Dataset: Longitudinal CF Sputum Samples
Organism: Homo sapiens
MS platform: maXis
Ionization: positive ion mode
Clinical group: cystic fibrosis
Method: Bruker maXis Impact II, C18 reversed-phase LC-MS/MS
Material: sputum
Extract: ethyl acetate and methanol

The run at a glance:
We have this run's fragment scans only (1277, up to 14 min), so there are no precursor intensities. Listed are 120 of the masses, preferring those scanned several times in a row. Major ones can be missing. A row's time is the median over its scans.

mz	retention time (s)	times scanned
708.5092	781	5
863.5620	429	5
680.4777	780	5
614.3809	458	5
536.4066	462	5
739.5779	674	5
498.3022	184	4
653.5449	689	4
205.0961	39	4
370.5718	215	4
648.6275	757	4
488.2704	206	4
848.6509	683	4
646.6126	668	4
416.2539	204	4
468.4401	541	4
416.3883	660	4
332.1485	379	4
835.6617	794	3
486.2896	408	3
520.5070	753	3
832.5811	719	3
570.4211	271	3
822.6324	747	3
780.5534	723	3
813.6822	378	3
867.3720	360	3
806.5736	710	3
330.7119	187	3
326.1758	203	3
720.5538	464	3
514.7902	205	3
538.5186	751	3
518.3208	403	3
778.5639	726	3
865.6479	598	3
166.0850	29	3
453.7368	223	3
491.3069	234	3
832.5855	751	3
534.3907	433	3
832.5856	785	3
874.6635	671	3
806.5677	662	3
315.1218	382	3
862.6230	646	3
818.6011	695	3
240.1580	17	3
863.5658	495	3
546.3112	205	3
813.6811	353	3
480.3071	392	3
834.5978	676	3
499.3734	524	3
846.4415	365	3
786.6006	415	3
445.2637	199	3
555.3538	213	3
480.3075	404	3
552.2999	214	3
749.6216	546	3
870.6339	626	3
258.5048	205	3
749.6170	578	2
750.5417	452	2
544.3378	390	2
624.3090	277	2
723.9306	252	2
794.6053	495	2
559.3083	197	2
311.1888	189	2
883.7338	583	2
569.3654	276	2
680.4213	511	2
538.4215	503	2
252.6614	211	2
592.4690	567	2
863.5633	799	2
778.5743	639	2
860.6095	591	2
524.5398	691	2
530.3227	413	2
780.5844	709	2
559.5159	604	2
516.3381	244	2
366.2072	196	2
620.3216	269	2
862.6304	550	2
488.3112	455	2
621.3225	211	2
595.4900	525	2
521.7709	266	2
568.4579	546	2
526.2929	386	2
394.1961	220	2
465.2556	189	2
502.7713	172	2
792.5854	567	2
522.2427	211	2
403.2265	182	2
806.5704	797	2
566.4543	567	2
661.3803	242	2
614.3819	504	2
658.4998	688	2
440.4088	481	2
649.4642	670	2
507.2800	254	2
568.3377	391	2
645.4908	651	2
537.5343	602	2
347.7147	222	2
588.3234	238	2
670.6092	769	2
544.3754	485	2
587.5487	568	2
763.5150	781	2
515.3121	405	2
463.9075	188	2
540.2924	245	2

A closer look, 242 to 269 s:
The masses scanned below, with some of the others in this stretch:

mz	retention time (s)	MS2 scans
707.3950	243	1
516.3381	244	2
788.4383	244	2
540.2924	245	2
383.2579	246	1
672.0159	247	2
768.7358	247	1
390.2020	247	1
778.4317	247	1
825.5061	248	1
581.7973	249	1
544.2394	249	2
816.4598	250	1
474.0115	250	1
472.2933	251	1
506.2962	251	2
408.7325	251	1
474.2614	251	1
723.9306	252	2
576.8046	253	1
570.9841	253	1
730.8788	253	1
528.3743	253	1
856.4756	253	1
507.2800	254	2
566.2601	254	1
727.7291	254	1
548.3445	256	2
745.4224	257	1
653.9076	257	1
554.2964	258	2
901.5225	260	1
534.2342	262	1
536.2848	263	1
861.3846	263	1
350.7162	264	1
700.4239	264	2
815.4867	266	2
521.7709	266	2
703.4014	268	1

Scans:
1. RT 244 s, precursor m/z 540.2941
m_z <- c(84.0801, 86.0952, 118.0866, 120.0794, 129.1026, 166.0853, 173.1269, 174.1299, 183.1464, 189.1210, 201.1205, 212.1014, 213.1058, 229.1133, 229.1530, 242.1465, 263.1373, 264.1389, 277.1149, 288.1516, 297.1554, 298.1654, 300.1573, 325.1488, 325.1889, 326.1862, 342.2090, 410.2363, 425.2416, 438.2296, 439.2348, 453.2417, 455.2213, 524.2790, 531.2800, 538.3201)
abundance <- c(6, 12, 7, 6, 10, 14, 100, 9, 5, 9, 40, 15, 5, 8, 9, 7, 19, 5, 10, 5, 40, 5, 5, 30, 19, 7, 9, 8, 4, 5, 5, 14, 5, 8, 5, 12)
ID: Small ions: 120.0794 C8H10N+, 86.0952 C5H12N+, 84.0801 C5H10N+. No confident formula. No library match.

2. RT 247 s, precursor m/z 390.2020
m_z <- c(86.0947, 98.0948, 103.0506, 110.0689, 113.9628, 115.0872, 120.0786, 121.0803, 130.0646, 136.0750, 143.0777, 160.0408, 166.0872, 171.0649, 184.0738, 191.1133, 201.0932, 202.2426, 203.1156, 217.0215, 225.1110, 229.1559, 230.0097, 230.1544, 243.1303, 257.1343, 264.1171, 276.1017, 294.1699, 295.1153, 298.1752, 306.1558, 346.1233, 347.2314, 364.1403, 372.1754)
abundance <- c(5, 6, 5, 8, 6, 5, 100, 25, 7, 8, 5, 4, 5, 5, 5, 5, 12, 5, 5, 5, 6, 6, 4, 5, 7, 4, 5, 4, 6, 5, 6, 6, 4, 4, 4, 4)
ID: Tentative composition C20H28N3O5+.

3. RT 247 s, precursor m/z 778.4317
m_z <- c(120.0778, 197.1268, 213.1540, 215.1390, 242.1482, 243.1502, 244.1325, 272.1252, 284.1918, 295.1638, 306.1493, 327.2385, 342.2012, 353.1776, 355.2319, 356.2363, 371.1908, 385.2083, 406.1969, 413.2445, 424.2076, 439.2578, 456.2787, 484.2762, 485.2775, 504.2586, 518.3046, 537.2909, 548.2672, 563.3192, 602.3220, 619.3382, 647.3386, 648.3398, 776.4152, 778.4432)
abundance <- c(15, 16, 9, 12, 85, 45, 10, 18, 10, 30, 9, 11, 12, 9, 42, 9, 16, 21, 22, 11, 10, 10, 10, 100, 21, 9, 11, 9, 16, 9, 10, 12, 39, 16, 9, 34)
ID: Ion C37H60N7O11+, likely [M+H]+ of C37H59N7O11; structure open. This scan alone may not settle the call.
Peak formulas, by exact mass:
  197.1268: C10H17N2O2+
  215.1390: C13H17N3+•
  242.1482: C11H20N3O3+
  244.1325: C15H18NO2+
  272.1252: C16H18NO3+
  284.1918: C9H26N5O5+
  306.1493: C9H20N7O5+
  371.1908: C16H27N4O6+
  439.2578: C26H35N2O4+
  484.2762: C27H38N3O5+
  504.2586: C16H38N7O11+
  548.2672: C26H38N5O8+
  563.3192: C31H47O9+
  619.3382: C30H47N6O8+

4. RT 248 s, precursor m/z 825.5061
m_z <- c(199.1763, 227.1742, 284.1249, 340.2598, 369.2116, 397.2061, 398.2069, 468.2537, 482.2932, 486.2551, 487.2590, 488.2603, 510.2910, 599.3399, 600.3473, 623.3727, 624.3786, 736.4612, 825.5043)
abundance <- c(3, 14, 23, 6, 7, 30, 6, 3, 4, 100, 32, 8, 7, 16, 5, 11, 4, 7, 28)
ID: Tentative composition C39H69N8O11+.
Peak formulas, by exact mass:
  227.1742: C12H23N2O2+
  340.2598: C23H34NO+
  486.2551: C26H36N3O6+
  510.2910: C24H40N5O7+
  599.3399: C31H51O11+
  825.5043: C39H69N8O11+ precursor

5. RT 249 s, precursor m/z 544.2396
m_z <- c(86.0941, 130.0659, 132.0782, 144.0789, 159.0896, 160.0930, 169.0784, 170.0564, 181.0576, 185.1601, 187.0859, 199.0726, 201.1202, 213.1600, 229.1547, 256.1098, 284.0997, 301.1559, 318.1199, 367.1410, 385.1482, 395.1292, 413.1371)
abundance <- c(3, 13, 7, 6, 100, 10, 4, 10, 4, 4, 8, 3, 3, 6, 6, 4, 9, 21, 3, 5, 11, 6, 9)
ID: Ion C26H34N5O8+, likely [M+H]+ of C26H33N5O8; structure open.
Peak formulas, by exact mass:
  144.0789: C10H10N+
  159.0896: C10H11N2+
  187.0859: C11H11N2O+
  284.0997: C15H14N3O3+
  301.1559: C22H21O+
  367.1410: C24H19N2O2+
  385.1482: C19H21N4O5+

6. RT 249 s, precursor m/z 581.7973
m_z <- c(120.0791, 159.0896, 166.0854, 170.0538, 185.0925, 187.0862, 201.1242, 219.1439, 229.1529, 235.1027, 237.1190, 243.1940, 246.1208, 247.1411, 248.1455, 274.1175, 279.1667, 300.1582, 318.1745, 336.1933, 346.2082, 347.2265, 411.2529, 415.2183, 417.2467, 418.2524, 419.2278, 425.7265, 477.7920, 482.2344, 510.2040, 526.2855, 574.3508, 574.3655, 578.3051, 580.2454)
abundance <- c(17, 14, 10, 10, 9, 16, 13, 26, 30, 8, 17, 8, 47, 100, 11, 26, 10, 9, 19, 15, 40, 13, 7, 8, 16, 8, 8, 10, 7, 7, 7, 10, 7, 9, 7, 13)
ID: Small ions: 170.0538 C6H8N3O3+, 159.0896 C10H11N2+, 120.0791 C8H10N+. Possible markers: 120.0791 (phenylalanine immonium). No confident formula. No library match.

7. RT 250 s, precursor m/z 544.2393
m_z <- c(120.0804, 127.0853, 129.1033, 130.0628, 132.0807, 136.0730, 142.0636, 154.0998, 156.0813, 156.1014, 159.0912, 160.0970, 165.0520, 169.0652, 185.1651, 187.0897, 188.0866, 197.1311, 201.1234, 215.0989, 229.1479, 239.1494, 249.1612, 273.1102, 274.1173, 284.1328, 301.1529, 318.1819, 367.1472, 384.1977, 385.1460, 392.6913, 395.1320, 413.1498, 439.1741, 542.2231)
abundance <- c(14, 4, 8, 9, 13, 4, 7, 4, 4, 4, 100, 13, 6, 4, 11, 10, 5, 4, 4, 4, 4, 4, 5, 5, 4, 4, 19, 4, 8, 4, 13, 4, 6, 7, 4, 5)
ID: Tentative composition C26H34N5O8+.
Peak formulas, by exact mass:
  120.0804: C8H10N+
  132.0807: C9H10N+
  142.0636: C10H8N+
  156.1014: C8H14NO2+
  159.0912: C10H11N2+
  197.1311: C15H17+
  249.1612: C19H21+
  301.1529: C17H21N2O3+
  318.1819: C22H24NO+
  367.1472: C17H23N2O7+
  385.1460: C19H21N4O5+
  395.1320: C20H19N4O5+

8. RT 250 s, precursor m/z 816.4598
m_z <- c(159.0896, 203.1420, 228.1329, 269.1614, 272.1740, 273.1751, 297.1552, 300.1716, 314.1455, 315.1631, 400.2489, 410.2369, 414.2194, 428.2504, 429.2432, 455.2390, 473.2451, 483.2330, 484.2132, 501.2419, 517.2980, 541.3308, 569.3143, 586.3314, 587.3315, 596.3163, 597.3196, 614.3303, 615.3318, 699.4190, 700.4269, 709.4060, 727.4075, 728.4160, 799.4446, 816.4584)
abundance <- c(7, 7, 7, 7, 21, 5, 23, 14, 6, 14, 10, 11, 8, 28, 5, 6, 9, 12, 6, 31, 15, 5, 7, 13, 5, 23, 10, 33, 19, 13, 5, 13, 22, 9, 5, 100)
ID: Tentative composition C39H62N9O10+.
Peak formulas, by exact mass:
  159.0896: C10H11N2+
  203.1420: C14H19O+
  228.1329: C10H18N3O3+
  272.1740: C16H22N3O+
  297.1552: C14H17N8+
  314.1455: C13H16N9O+
  699.4190: C33H59N6O10+
  709.4060: C34H57N6O10+
  727.4075: C36H55N8O8+ (loss of C3H7NO2)
  816.4584: C39H62N9O10+ precursor

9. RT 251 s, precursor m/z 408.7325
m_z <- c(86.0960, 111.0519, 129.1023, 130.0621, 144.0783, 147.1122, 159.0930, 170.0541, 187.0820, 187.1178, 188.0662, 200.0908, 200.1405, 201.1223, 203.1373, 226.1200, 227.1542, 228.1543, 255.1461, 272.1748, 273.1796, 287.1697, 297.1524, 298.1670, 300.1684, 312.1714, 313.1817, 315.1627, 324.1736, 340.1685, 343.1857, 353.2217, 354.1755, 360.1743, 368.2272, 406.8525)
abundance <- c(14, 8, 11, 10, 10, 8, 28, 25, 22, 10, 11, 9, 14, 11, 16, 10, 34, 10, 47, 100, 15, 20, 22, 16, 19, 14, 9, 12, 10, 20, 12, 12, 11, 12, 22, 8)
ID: Small ions: 170.0541 C6H8N3O3+, 86.0960 C5H12N+. No confident formula. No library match.

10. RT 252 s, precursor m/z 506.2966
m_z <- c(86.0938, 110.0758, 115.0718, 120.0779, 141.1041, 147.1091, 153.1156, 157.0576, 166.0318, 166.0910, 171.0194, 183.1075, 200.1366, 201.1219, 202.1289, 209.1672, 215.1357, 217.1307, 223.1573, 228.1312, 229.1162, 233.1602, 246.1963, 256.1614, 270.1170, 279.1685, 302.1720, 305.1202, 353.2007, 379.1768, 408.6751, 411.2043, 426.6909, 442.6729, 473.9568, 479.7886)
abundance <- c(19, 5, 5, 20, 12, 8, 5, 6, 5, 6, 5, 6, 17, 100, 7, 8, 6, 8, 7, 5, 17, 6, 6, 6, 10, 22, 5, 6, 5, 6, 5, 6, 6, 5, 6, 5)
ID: Tentative composition C25H40N5O6+.
Peak formulas, by exact mass:
  183.1075: C4H15N4O4+
  200.1366: C9H18N3O2+
  201.1219: C9H17N2O3+
  202.1289: C7H16N5O2+
  228.1312: C10H18N3O3+
  229.1162: C10H17N2O4+
  270.1170: C10H16N5O4+
  279.1685: C15H23N2O3+
  302.1720: C18H24NO3+
  305.1202: C14H17N4O4+

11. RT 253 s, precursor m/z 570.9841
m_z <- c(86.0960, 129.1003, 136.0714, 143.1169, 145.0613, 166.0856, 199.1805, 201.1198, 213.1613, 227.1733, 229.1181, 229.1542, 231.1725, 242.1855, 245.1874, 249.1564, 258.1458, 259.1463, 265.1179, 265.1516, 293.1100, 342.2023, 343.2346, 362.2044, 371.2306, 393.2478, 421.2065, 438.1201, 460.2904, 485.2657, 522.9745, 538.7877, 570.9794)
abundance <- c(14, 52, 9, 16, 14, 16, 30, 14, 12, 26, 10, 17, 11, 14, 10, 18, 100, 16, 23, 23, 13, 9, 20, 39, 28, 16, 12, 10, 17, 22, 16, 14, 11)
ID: Small ions: 166.0856 C9H12NO2+, 86.0960 C5H12N+. No confident formula. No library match.

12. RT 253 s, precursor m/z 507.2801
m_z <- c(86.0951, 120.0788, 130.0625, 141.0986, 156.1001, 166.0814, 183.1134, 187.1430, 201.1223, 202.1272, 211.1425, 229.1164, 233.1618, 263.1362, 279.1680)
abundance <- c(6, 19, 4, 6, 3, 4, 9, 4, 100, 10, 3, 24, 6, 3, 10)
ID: [M+H]+ of C25H38N4O7; a weak lead is CC(C)CC(NC(=O)C(NC(=O)C(N)CCC(=O)O)C(C)C)C(=O)NC(Cc1ccccc1)C(=O)O or something close to it. Likely class: Polypeptides.
Peak formulas, by exact mass:
  86.0951: C5H12N+
  166.0814: C4H12N3O4+
  187.1430: C9H19N2O2+
  201.1223: C9H17N2O3+
  229.1164: C10H17N2O4+
  233.1618: C14H21N2O+
  279.1680: C15H23N2O3+

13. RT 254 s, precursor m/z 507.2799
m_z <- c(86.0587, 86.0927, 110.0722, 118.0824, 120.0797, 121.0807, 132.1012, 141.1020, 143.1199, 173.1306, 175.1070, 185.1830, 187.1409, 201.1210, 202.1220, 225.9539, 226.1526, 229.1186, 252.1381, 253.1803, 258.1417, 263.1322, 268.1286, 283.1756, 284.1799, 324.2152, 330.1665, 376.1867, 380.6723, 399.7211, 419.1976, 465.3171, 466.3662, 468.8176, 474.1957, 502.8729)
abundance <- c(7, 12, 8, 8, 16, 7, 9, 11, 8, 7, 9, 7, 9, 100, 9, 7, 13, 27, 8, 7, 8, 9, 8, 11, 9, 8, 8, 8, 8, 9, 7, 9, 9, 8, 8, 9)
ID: Tentative composition C25H39N4O7+.
Peak formulas, by exact mass:
  86.0587: C4H8NO+
  120.0797: C8H10N+
  132.1012: C6H14NO2+
  141.1020: C7H13N2O+
  173.1306: C13H17+
  175.1070: C7H15N2O3+
  201.1210: C9H17N2O3+
  226.1526: C11H20N3O2+
  229.1186: C13H15N3O+•
  258.1417: C11H20N3O4+
  263.1322: C9H19N4O5+
  284.1799: C10H26N3O6+
  324.2152: C18H30NO4+
  330.1665: C19H24NO4+
  376.1867: C24H26NO3+

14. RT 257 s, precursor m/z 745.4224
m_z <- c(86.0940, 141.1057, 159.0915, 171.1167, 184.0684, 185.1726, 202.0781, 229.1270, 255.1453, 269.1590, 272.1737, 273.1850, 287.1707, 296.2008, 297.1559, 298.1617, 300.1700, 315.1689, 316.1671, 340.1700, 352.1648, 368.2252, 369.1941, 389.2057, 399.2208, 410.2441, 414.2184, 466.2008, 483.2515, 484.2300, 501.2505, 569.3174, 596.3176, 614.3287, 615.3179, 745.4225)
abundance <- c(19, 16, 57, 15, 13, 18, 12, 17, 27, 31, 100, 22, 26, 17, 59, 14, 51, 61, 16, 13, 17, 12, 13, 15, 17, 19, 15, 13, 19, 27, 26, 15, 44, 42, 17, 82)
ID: Ion C36H57N8O9+, likely [M+H]+ of C36H56N8O9; structure open. Likely class: Polypeptides. This scan alone may not settle the call.
Peak formulas, by exact mass:
  229.1270: C9H17N4O3+
  269.1590: C12H21N4O3+
  272.1737: C16H22N3O+
  296.2008: C9H26N7O4+
  315.1689: C18H23N2O3+
  483.2515: C21H35N6O7+
  484.2300: C27H34NO7+
  615.3179: C29H43N8O7+
  745.4225: C36H57N8O9+ precursor

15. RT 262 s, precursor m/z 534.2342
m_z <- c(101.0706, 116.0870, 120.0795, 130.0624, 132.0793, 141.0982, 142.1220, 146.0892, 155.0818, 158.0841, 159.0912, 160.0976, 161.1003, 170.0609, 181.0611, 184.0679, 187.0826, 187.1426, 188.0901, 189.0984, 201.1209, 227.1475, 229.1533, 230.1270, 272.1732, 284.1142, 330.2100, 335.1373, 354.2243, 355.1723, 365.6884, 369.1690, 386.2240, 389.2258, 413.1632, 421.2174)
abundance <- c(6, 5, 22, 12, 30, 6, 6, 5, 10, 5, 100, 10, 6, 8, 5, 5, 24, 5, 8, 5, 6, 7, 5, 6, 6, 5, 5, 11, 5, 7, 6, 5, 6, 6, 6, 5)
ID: Tentative composition C28H32N5O6+.
Peak formulas, by exact mass:
  101.0706: C4H9N2O+
  120.0795: C8H10N+
  132.0793: C9H10N+
  142.1220: C8H16NO+
  159.0912: C10H11N2+
  160.0976: C10H12N2+•
  187.1426: C9H19N2O2+
  188.0901: C8H14NO4+
  201.1209: C9H17N2O3+
  227.1475: C10H19N4O2+
  229.1533: C11H21N2O3+
  230.1270: C13H16N3O+
  272.1732: C16H22N3O+
  335.1373: C20H19N2O3+
  354.2243: C20H28N5O+
  355.1723: C19H23N4O3+

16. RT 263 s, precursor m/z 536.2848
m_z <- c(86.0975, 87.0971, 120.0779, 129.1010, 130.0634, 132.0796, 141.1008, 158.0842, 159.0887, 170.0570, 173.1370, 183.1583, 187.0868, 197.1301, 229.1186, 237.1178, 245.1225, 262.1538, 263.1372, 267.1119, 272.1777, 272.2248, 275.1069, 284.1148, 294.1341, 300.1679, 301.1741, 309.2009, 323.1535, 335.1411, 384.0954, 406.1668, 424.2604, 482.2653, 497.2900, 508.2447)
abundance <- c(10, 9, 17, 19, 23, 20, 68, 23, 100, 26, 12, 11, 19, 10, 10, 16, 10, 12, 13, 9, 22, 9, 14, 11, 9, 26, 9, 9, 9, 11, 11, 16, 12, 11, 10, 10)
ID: Tentative composition C29H38N5O5+.
Peak formulas, by exact mass:
  129.1010: C6H13N2O+
  130.0634: C9H8N+
  132.0796: C9H10N+
  141.1008: C7H13N2O+
  183.1583: C9H19N4+
  197.1301: C15H17+
  237.1178: C7H17N4O5+
  245.1225: C9H17N4O4+
  262.1538: C14H20N3O2+
  263.1372: C14H19N2O3+
  267.1119: C16H15N2O2+
  284.1148: C19H14N3+
  300.1679: C17H22N3O2+
  406.1668: C27H22N2O2+•
  424.2604: C28H32N4+•

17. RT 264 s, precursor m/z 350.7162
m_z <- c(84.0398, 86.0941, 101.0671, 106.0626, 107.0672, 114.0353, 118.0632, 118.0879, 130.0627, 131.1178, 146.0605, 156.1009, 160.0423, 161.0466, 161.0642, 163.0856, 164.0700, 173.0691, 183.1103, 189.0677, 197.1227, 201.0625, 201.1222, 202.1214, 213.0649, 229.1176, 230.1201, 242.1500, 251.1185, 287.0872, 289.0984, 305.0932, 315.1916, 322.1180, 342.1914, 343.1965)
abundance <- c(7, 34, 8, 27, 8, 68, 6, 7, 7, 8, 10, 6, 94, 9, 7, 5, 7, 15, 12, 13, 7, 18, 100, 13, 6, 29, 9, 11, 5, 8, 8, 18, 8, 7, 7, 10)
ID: Small ions: 131.1178 C6H15N2O+. No confident formula. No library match.

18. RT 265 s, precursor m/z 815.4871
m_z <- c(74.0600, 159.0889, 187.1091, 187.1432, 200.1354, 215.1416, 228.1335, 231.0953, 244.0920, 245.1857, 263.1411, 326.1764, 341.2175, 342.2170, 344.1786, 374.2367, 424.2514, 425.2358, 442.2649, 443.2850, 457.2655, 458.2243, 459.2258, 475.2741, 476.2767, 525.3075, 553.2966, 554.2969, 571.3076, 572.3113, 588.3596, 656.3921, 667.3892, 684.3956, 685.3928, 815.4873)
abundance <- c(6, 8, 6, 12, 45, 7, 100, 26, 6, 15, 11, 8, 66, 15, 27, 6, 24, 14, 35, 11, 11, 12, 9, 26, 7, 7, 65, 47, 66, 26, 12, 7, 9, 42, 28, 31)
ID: Tentative composition C37H67N8O12+.
Peak formulas, by exact mass:
  74.0600: C3H8NO+
  187.1432: C9H19N2O2+
  215.1416: C15H19O+
  231.0953: C9H15N2O5+
  245.1857: C15H23N3+•
  263.1411: C19H19O+
  326.1764: C9H24N7O6+
  374.2367: C16H32N5O5+
  457.2655: C26H37N2O5+
  554.2969: C22H44N5O11+
  588.3596: C32H50N3O7+
  684.3956: C27H56N8O12+•
  685.3928: C33H57N4O11+
  815.4873: C37H67N8O12+ precursor

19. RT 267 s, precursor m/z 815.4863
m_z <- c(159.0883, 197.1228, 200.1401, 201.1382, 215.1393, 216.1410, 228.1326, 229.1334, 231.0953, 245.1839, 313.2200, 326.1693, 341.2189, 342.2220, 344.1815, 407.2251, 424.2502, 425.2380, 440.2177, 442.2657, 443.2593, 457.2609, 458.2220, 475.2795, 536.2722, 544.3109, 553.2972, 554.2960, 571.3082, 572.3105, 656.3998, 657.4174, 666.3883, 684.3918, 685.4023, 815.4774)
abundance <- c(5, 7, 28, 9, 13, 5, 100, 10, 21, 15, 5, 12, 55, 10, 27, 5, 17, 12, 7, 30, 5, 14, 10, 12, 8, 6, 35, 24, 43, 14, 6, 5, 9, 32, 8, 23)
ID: Tentative composition C37H67N8O12+.
Peak formulas, by exact mass:
  197.1228: C5H17N4O4+
  201.1382: C13H17N2+
  215.1393: C13H17N3+•
  228.1326: C10H18N3O3+
  231.0953: C9H15N2O5+
  245.1839: C12H25N2O3+
  313.2200: C15H29N4O3+
  553.2972: C29H45O10+
  554.2960: C22H44N5O11+
  571.3082: C29H47O11+
  685.4023: C27H57N8O12+
  815.4774: C37H67N8O12+ precursor

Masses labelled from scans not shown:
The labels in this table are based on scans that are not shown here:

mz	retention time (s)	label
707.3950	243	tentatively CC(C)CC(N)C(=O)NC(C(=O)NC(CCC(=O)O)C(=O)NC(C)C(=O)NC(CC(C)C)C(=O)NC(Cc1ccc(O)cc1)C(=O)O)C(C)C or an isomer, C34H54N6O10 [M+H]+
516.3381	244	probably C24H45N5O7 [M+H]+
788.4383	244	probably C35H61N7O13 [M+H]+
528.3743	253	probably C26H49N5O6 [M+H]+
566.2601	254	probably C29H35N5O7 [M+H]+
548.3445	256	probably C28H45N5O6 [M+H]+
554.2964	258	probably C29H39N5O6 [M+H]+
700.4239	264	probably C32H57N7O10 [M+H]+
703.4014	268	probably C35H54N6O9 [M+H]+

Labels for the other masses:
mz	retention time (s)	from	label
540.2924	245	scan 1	not assigned
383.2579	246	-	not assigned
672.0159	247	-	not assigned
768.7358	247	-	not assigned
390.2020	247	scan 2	tentatively C20H28N3O5+
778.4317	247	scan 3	probably C37H59N7O11 [M+H]+
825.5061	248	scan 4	tentatively C39H69N8O11+
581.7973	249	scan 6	not assigned
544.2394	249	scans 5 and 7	probably C26H33N5O8 [M+H]+
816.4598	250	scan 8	tentatively C39H62N9O10+
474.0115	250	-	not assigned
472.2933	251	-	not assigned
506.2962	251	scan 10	tentatively C25H40N5O6+
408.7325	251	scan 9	not assigned
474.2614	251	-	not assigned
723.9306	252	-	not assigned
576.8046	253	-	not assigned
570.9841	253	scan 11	not assigned
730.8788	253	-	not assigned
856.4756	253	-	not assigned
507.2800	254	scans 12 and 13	tentatively CC(C)CC(NC(=O)C(NC(=O)C(N)CCC(=O)O)C(C)C)C(=O)NC(Cc1ccccc1)C(=O)O or an isomer, C25H38N4O7 [M+H]+
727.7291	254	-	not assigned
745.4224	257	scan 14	probably C36H56N8O9 [M+H]+
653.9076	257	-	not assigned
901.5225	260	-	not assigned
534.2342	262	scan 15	tentatively C28H32N5O6+
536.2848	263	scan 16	tentatively C29H38N5O5+
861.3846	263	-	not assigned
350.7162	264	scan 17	not assigned
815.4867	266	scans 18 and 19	tentatively C37H67N8O12+
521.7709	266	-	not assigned